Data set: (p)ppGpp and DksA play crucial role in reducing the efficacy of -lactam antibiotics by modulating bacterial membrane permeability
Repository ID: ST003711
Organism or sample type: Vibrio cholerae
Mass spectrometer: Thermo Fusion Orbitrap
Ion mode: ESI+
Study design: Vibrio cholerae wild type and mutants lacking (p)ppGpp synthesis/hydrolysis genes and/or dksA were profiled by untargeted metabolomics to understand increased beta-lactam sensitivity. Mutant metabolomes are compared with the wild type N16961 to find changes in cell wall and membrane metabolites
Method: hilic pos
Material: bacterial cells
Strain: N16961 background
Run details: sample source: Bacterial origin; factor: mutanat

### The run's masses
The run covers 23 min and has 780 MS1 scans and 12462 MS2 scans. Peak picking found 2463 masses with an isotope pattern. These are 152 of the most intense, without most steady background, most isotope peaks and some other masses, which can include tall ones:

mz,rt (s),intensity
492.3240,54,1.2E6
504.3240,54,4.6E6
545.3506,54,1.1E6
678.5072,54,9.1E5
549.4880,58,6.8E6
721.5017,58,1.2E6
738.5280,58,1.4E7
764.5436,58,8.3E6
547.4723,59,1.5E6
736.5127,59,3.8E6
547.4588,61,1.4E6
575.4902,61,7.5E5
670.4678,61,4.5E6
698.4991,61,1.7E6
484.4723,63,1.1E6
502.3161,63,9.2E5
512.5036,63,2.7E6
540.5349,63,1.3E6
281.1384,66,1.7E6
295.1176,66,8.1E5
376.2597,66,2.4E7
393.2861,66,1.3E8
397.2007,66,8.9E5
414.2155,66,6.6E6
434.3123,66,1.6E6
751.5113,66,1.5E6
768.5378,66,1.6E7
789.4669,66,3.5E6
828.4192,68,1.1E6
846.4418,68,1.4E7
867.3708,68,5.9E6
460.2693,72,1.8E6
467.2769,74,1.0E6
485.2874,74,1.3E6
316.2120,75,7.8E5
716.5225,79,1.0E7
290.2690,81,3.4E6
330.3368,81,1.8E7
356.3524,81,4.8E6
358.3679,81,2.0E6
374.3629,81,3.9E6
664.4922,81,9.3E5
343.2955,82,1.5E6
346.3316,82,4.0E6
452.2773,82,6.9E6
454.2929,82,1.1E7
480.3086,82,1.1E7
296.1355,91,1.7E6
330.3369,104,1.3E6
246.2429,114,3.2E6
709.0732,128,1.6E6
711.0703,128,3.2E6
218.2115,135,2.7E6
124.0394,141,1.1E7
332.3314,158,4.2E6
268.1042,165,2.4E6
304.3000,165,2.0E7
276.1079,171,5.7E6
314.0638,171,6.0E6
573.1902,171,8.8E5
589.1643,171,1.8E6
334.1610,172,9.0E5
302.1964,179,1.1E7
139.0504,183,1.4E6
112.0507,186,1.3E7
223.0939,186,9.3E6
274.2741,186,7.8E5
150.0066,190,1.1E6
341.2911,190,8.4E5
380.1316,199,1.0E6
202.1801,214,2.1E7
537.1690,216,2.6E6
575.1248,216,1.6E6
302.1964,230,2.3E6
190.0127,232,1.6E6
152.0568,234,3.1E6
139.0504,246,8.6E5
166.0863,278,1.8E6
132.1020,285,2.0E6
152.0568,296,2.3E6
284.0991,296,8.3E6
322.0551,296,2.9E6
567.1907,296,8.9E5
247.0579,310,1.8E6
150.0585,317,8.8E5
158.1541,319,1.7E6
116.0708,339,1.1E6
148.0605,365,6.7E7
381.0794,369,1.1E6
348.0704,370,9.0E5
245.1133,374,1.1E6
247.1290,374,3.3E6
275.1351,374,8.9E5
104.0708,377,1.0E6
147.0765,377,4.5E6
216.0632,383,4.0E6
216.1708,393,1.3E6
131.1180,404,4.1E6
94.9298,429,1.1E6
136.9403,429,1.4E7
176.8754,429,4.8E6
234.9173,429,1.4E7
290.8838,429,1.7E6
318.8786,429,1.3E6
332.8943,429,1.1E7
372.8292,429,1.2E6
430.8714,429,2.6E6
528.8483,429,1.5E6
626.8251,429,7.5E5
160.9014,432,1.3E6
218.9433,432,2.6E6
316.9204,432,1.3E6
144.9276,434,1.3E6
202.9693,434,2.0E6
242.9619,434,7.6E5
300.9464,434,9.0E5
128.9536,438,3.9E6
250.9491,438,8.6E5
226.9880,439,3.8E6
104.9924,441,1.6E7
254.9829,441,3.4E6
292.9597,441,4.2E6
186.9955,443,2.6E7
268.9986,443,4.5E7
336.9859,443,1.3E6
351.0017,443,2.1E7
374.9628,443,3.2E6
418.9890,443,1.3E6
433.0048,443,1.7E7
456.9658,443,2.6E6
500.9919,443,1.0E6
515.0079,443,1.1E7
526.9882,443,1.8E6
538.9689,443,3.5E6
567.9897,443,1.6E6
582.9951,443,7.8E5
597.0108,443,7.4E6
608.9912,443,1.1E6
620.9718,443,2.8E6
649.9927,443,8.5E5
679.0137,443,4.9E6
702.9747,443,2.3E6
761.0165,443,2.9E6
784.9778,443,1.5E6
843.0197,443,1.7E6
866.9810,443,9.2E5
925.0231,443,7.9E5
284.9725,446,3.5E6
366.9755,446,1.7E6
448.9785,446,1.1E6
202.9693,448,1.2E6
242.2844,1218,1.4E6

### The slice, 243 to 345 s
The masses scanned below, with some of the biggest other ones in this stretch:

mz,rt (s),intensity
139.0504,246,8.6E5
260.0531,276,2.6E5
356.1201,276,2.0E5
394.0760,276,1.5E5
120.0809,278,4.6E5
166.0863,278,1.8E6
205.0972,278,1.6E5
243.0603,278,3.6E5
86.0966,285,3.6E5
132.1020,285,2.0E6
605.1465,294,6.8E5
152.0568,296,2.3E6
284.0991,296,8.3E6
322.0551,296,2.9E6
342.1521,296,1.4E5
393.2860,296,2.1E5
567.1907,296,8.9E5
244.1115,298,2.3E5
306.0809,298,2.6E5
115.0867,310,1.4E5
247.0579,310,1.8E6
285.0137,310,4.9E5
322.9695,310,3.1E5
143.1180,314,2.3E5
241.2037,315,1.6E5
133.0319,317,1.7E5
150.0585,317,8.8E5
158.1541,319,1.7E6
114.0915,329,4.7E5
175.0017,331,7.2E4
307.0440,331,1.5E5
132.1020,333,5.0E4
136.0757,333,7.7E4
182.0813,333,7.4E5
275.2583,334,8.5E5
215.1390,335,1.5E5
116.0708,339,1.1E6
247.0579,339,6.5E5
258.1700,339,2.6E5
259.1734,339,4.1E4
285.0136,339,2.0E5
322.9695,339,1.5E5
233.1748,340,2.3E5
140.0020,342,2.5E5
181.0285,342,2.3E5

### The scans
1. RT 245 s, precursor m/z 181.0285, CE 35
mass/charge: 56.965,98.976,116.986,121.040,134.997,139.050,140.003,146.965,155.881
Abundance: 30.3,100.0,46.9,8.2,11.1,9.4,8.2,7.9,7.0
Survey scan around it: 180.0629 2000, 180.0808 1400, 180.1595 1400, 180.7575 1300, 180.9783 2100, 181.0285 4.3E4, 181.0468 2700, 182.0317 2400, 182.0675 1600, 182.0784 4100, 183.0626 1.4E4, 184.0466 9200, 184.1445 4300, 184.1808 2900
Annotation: Reads as inorganic or metal-containing ion.

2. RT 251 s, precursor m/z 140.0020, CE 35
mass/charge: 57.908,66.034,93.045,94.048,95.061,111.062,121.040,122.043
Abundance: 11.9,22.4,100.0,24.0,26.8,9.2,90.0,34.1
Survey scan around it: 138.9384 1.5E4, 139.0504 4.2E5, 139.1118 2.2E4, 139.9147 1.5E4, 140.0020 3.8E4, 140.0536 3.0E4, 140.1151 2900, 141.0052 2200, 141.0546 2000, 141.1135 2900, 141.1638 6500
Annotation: No confident formula. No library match. The spectrum may be mixed.

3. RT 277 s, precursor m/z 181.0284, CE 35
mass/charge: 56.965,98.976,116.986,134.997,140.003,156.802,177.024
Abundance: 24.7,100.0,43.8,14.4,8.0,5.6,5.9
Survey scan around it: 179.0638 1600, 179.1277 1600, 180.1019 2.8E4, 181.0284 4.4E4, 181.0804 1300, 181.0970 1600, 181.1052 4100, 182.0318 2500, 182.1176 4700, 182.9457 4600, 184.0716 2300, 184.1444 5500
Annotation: Reads as inorganic or metal-containing ion.

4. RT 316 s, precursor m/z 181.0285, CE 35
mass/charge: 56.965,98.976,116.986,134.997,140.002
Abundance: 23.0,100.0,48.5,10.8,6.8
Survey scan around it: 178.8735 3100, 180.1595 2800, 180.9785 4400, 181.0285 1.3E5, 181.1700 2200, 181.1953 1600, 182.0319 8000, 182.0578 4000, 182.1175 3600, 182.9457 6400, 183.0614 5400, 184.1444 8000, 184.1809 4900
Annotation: Reads as inorganic or metal-containing ion.

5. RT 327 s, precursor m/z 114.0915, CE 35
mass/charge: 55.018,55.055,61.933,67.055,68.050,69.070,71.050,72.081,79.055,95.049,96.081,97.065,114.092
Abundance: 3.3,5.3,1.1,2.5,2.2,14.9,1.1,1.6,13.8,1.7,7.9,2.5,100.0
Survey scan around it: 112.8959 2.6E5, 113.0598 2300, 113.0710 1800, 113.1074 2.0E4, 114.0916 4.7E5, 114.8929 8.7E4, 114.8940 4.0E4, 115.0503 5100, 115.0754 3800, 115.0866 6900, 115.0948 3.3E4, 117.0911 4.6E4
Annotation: Ion formula C6H12NO+; adduct and structure open.
Peak assignments:
- 55.018 C3H3O+ (C3H9N lost)
- 55.055 C4H7+ (C2H5NO lost)
- 67.055 C5H7+ (CH5NO lost)
- 68.050 C4H6N+ (C2H6O lost)
- 69.070 C5H9+ (CH3NO lost)
- 71.050 C4H7O+ (C2H5N lost)
- 72.081 C4H10N+ (C2H2O lost)
- 79.055 C6H7+ (H2O + NH3 lost)
- 96.081 C6H10N+ (H2O lost)
- 97.065 C6H9O+ (NH3 lost)
- 114.092 precursor

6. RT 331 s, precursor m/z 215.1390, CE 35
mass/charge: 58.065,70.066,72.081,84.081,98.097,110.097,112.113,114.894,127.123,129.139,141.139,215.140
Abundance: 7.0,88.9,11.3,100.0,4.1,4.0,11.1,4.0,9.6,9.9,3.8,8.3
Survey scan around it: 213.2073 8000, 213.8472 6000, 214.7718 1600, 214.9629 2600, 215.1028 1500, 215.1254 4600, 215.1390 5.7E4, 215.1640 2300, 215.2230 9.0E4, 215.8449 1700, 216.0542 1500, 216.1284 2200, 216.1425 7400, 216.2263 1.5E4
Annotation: Ion C10H19N2O3+, likely [M+H]+ of C10H18N2O3; structure open.
Peak assignments:
- 58.065 C3H8N+
- 70.066 C4H8N+
- 72.081 C4H10N+
- 84.081 C5H10N+
- 98.097 C6H12N+
- 112.113 C7H14N+
- 127.123 C7H15N2+ (C3H4O3 lost)
- 129.139 C7H17N2+ (C3H2O3 lost)
- 215.140 precursor

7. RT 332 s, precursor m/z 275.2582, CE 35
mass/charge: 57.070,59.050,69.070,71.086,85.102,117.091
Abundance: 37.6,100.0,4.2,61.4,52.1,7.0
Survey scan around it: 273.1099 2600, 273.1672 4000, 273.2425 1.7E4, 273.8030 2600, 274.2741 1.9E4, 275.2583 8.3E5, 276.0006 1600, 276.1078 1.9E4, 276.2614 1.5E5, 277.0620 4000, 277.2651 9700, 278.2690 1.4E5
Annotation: Ion C16H35O3+, likely [M+H]+ of C16H34O3; structure open.
Candidates for C16H34O3 [M+H]+, with the chance of each:
- 11% 1-(1-decoxypropan-2-yloxy)propan-2-ol, CCCCCCCCCCOCC(C)OCC(C)O
- 8% CC(C)CCCC(C)CCOCC(C)OCC(C)O (in silico)
- 81% something else
Peak assignments:
- 57.070 C4H9+
- 59.050 C3H7O+
- 69.070 C5H9+
- 71.086 C5H11+
- 85.102 C6H13+
- 117.091 C6H13O2+

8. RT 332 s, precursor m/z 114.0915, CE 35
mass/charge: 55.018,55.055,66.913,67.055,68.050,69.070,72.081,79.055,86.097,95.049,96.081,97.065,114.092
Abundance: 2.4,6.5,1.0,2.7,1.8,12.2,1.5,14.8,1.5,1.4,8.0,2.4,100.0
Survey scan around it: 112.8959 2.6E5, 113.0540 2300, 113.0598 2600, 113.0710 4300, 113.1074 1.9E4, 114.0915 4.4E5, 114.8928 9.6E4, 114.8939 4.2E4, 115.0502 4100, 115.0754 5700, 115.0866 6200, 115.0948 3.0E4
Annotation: Ion formula C6H12NO+; adduct and structure open.
Peak assignments:
- 55.018 C3H3O+ (C3H9N lost)
- 55.055 C4H7+ (C2H5NO lost)
- 67.055 C5H7+ (CH5NO lost)
- 68.050 C4H6N+ (C2H6O lost)
- 69.070 C5H9+ (CH3NO lost)
- 72.081 C4H10N+ (C2H2O lost)
- 79.055 C6H7+ (H2O + NH3 lost)
- 86.097 C5H12N+ (CO lost)
- 96.081 C6H10N+ (H2O lost)
- 97.065 C6H9O+ (NH3 lost)
- 114.092 precursor

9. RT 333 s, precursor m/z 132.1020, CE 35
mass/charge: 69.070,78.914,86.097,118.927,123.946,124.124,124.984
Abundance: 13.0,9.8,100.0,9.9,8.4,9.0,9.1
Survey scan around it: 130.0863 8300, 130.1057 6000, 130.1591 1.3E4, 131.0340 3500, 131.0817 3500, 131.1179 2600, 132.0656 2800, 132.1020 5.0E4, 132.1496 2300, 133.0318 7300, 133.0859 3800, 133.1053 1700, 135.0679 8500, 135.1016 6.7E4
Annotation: Ion C6H14NO2+, likely [M+H]+ of C6H13NO2; structure open. Class: Carboxylic acids and derivatives.
Candidates for C6H13NO2 [M+H]+, with the chance of each:
- 37% Leucine, CC(C)CC(N)C(=O)O
- 11% Isoleucine, CCC(C)C(N)C(=O)O
- 8% Norleucine, CCCCC(N)C(=O)O
- 44% something else
Peak assignments:
- 69.070 C5H9+ (CH5NO2 lost)
- 86.097 C5H12N+ (CH2O2 lost)

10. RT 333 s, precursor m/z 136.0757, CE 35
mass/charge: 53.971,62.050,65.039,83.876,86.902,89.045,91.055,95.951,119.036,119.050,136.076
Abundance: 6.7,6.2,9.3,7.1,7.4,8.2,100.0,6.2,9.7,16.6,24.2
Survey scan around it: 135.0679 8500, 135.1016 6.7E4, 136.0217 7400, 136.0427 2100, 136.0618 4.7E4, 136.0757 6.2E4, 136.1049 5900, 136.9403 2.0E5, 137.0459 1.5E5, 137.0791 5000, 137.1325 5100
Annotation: Ion formula C8H10NO+; adduct and structure open. A better scan would help confirm this. The spectrum may be mixed.
Peak assignments:
- 65.039 C5H5+ (C3H5NO lost)
- 91.055 C7H7+ (CH3NO lost)
- 119.050 C8H7O+ (NH3 lost)
- 136.076 precursor

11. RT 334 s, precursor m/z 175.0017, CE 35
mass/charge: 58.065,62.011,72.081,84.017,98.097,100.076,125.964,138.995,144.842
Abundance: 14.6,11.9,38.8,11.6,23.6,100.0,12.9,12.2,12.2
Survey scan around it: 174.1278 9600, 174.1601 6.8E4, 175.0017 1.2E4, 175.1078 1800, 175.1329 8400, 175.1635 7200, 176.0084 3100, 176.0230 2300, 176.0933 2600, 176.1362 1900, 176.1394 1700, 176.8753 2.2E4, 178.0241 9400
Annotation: Tentative composition C5H4KN4O+. This ion alone may not settle the call. Much of the strong signal is not assigned to this ion. The spectrum may be mixed.

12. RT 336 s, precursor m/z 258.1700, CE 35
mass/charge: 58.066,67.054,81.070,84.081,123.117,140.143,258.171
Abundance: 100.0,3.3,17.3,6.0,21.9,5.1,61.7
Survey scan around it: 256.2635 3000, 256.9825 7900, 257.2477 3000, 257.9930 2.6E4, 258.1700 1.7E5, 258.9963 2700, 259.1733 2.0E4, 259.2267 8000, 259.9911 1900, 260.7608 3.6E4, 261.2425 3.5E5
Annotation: Ion formula C13H24NO4+; adduct and structure open.
Peak assignments:
- 58.066 C3H8N+
- 81.070 C6H9+
- 84.081 C5H10N+
- 123.117 C9H15+
- 140.143 C9H18N+
- 258.171 precursor

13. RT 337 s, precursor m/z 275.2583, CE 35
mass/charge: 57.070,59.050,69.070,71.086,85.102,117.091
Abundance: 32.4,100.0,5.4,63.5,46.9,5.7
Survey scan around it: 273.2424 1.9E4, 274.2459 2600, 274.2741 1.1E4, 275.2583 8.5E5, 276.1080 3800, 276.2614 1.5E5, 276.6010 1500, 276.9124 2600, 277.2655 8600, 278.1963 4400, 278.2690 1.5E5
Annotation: Ion C16H35O3+, likely [M+H]+ of C16H34O3; structure open.
Candidates for C16H34O3 [M+H]+, with the chance of each:
- 11% 1-(1-decoxypropan-2-yloxy)propan-2-ol, CCCCCCCCCCOCC(C)OCC(C)O
- 8% CC(C)CCCC(C)CCOCC(C)OCC(C)O (in silico)
- 81% something else
Peak assignments:
- 57.070 C4H9+
- 59.050 C3H7O+
- 69.070 C5H9+
- 71.086 C5H11+
- 85.102 C6H13+
- 117.091 C6H13O2+

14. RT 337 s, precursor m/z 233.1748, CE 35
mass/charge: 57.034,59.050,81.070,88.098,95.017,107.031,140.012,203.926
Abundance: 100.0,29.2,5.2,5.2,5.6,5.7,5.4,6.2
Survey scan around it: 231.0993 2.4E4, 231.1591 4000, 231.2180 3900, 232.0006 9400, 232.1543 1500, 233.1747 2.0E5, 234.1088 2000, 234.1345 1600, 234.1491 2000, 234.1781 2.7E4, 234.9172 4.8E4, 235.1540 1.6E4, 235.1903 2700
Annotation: Ion formula C12H25O4+; adduct and structure open.
Candidates, with the chance of each:
- 5% C=CCOCC(C)OCC(C)OCC(C)O as [M+H]+
- 5% Tetrapropylene glycol, CC(O)COC(C)COC(C)COC(C)CO as [M+H-H2O]+
- 90% something else
Peak assignments:
- 57.034 C3H5O+
- 59.050 C3H7O+
- 81.070 C6H9+

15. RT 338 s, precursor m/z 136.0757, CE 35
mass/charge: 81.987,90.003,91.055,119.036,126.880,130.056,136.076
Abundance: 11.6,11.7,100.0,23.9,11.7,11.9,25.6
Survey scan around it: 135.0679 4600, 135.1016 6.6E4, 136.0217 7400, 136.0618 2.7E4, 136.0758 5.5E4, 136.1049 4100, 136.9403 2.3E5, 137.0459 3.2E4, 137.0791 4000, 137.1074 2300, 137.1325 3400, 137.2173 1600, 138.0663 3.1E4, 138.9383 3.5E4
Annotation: Ion formula C8H10NO+; adduct and structure open. Possibly formed in the source.
Peak assignments:
- 91.055 C7H7+ (CH3NO lost)
- 136.076 precursor

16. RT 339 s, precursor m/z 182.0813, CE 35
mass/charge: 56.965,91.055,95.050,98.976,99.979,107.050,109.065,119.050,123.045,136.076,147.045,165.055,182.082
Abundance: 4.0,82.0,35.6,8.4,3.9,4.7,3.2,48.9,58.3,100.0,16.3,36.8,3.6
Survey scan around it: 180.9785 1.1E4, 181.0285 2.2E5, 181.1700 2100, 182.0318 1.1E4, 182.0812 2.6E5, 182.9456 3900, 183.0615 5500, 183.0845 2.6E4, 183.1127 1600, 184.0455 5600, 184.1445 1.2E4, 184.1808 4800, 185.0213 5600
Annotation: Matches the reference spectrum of Tyrosine. Formula C9H11NO3, ion [M+H]+, structure NC(Cc1ccc(O)cc1)C(=O)O.
Peak assignments:
- 91.055 C7H7+ (C2H5NO3 lost)
- 95.050 C6H7O+ (C3H5NO2 lost)
- 107.050 C7H7O+ (C2H5NO2 lost)
- 109.065 C7H9O+ (C2H3NO2 lost)
- 119.050 C8H7O+ (CH5NO2 lost)
- 123.045 C7H7O2+ (C2H5NO lost)
- 136.076 C8H10NO+ (CH2O2 lost)
- 147.045 C9H7O2+ (H2O + NH3 lost)
- 165.055 C9H9O3+ (NH3 lost)
- 182.082 precursor

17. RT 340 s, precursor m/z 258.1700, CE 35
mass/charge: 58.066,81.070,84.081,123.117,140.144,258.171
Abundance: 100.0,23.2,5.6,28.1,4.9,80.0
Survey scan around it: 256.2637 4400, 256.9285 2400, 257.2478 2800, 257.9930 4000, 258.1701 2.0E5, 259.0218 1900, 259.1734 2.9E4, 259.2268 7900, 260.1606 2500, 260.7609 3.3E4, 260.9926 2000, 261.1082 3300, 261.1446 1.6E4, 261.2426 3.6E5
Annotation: Ion formula C13H24NO4+; adduct and structure open.
Peak assignments:
- 58.066 C3H8N+
- 81.070 C6H9+
- 84.081 C5H10N+
- 123.117 C9H15+
- 140.144 C9H18N+
- 258.171 precursor

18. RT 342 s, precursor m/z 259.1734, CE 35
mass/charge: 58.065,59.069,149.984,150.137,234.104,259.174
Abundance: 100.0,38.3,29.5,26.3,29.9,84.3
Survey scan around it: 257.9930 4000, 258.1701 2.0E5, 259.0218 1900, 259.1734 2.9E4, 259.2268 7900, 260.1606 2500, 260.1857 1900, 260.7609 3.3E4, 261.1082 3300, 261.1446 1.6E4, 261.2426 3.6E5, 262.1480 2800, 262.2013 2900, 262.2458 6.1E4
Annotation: Ion formula C13H24NO4+; adduct and structure open. What was isolated is the M+1 isotope of that ion.

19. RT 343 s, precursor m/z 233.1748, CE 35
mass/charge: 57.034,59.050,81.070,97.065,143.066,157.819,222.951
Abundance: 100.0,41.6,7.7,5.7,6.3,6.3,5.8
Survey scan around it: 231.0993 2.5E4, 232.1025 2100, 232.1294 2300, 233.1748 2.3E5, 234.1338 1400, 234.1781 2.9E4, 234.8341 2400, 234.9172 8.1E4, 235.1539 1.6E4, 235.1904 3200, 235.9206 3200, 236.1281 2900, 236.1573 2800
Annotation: Ion formula C12H25O4+; adduct and structure open.
Candidates, with the chance of each:
- 5% C=CCOCC(C)OCC(C)OCC(C)O as [M+H]+
- 5% Tetrapropylene glycol, CC(O)COC(C)COC(C)COC(C)CO as [M+H-H2O]+
- 90% something else
Peak assignments:
- 57.034 C3H5O+
- 59.050 C3H7O+
- 81.070 C6H9+
- 97.065 C6H9O+

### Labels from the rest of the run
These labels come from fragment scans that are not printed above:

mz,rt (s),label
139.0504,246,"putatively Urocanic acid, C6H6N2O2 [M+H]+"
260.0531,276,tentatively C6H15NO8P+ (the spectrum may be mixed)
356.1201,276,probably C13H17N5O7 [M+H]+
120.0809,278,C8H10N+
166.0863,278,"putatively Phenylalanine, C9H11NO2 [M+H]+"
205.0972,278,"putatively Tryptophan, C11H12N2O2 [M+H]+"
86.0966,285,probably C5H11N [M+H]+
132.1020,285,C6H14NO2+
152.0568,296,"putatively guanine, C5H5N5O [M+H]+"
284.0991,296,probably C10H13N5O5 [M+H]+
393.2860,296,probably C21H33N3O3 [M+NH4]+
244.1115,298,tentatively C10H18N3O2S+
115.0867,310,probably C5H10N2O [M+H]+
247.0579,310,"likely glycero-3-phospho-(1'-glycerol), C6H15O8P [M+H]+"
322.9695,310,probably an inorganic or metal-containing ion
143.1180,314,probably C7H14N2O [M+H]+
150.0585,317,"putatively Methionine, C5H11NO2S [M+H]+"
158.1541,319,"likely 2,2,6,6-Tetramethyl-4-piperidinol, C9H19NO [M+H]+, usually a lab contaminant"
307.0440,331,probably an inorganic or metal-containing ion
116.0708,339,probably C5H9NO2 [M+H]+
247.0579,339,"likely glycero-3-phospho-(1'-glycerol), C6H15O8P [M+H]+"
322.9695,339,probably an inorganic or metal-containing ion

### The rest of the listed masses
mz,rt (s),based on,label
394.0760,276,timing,probably [M+K]+ of the molecule that gives 356.1201 (C13H17N5O7)
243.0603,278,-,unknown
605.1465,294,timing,probably [2M+K]+ of the molecule that gives 284.0991 (C10H13N5O5)
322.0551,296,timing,probably [M+K]+ of the molecule that gives 284.0991 (C10H13N5O5)
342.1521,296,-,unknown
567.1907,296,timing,probably [2M+H]+ of the molecule that gives 284.0991 (C10H13N5O5)
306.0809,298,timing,probably [M+Na]+ of the molecule that gives 284.0991 (C10H13N5O5)
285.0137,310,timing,probably [M+K]+ of the molecule that gives 247.0579 (likely glycero-3-phospho-(1'-glycerol))
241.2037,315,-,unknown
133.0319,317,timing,probably [M+H-NH3]+ of the molecule that gives 150.0585 (putatively Methionine)
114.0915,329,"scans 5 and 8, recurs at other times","C6H12NO+ (perhaps background, or a peak's tail)"
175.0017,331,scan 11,tentatively C5H4KN4O+ (the spectrum may be mixed)
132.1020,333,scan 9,probably C6H13NO2 [M+H]+
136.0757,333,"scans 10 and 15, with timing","C8H10NO+, probably an in-source fragment of the molecule that gives 182.0813 (putatively Tyrosine)"
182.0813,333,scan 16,"putatively Tyrosine, C9H11NO3 [M+H]+"
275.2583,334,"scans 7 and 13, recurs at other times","probably C16H34O3 [M+H]+ (perhaps background, or a peak's tail)"
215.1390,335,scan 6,probably C10H18N2O3 [M+H]+
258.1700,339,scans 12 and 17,C13H24NO4+
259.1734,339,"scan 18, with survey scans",probably an isotope peak of 258.1700
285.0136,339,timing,probably [M+K]+ of the molecule that gives 247.0579 (likely glycero-3-phospho-(1'-glycerol))
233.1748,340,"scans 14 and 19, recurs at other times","C12H25O4+ (perhaps background, or a peak's tail)"
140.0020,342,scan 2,unknown
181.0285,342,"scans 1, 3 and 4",probably an inorganic or metal-containing ion

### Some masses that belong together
- At 276 s, 2 masses probably come from one molecule, C13H17N5O7: 356.1201 [M+H]+ and 394.0760 [M+K]+.
- At 296 s, 5 masses probably come from one molecule, C10H13N5O5: 284.0991 [M+H]+, 306.0809 [M+Na]+, 322.0551 [M+K]+, 567.1907 [2M+H]+ and 605.1465 [2M+K]+.
- At 310 s, 2 masses probably come from one molecule, likely glycero-3-phospho-(1'-glycerol) (C6H15O8P): 247.0579 [M+H]+ and 285.0137 [M+K]+.
- At 317 s, 2 masses probably come from one molecule, putatively Methionine (C5H11NO2S): 150.0585 [M+H]+ and 133.0319 [M+H-NH3]+.
- At 333 s, 2 masses probably come from one molecule, putatively Tyrosine (C9H11NO3): 182.0813 [M+H]+ and 136.0757 fragment.
- At 339 s, 2 masses probably come from one molecule, likely glycero-3-phospho-(1'-glycerol) (C6H15O8P): 247.0579 [M+H]+ and 285.0136 [M+K]+.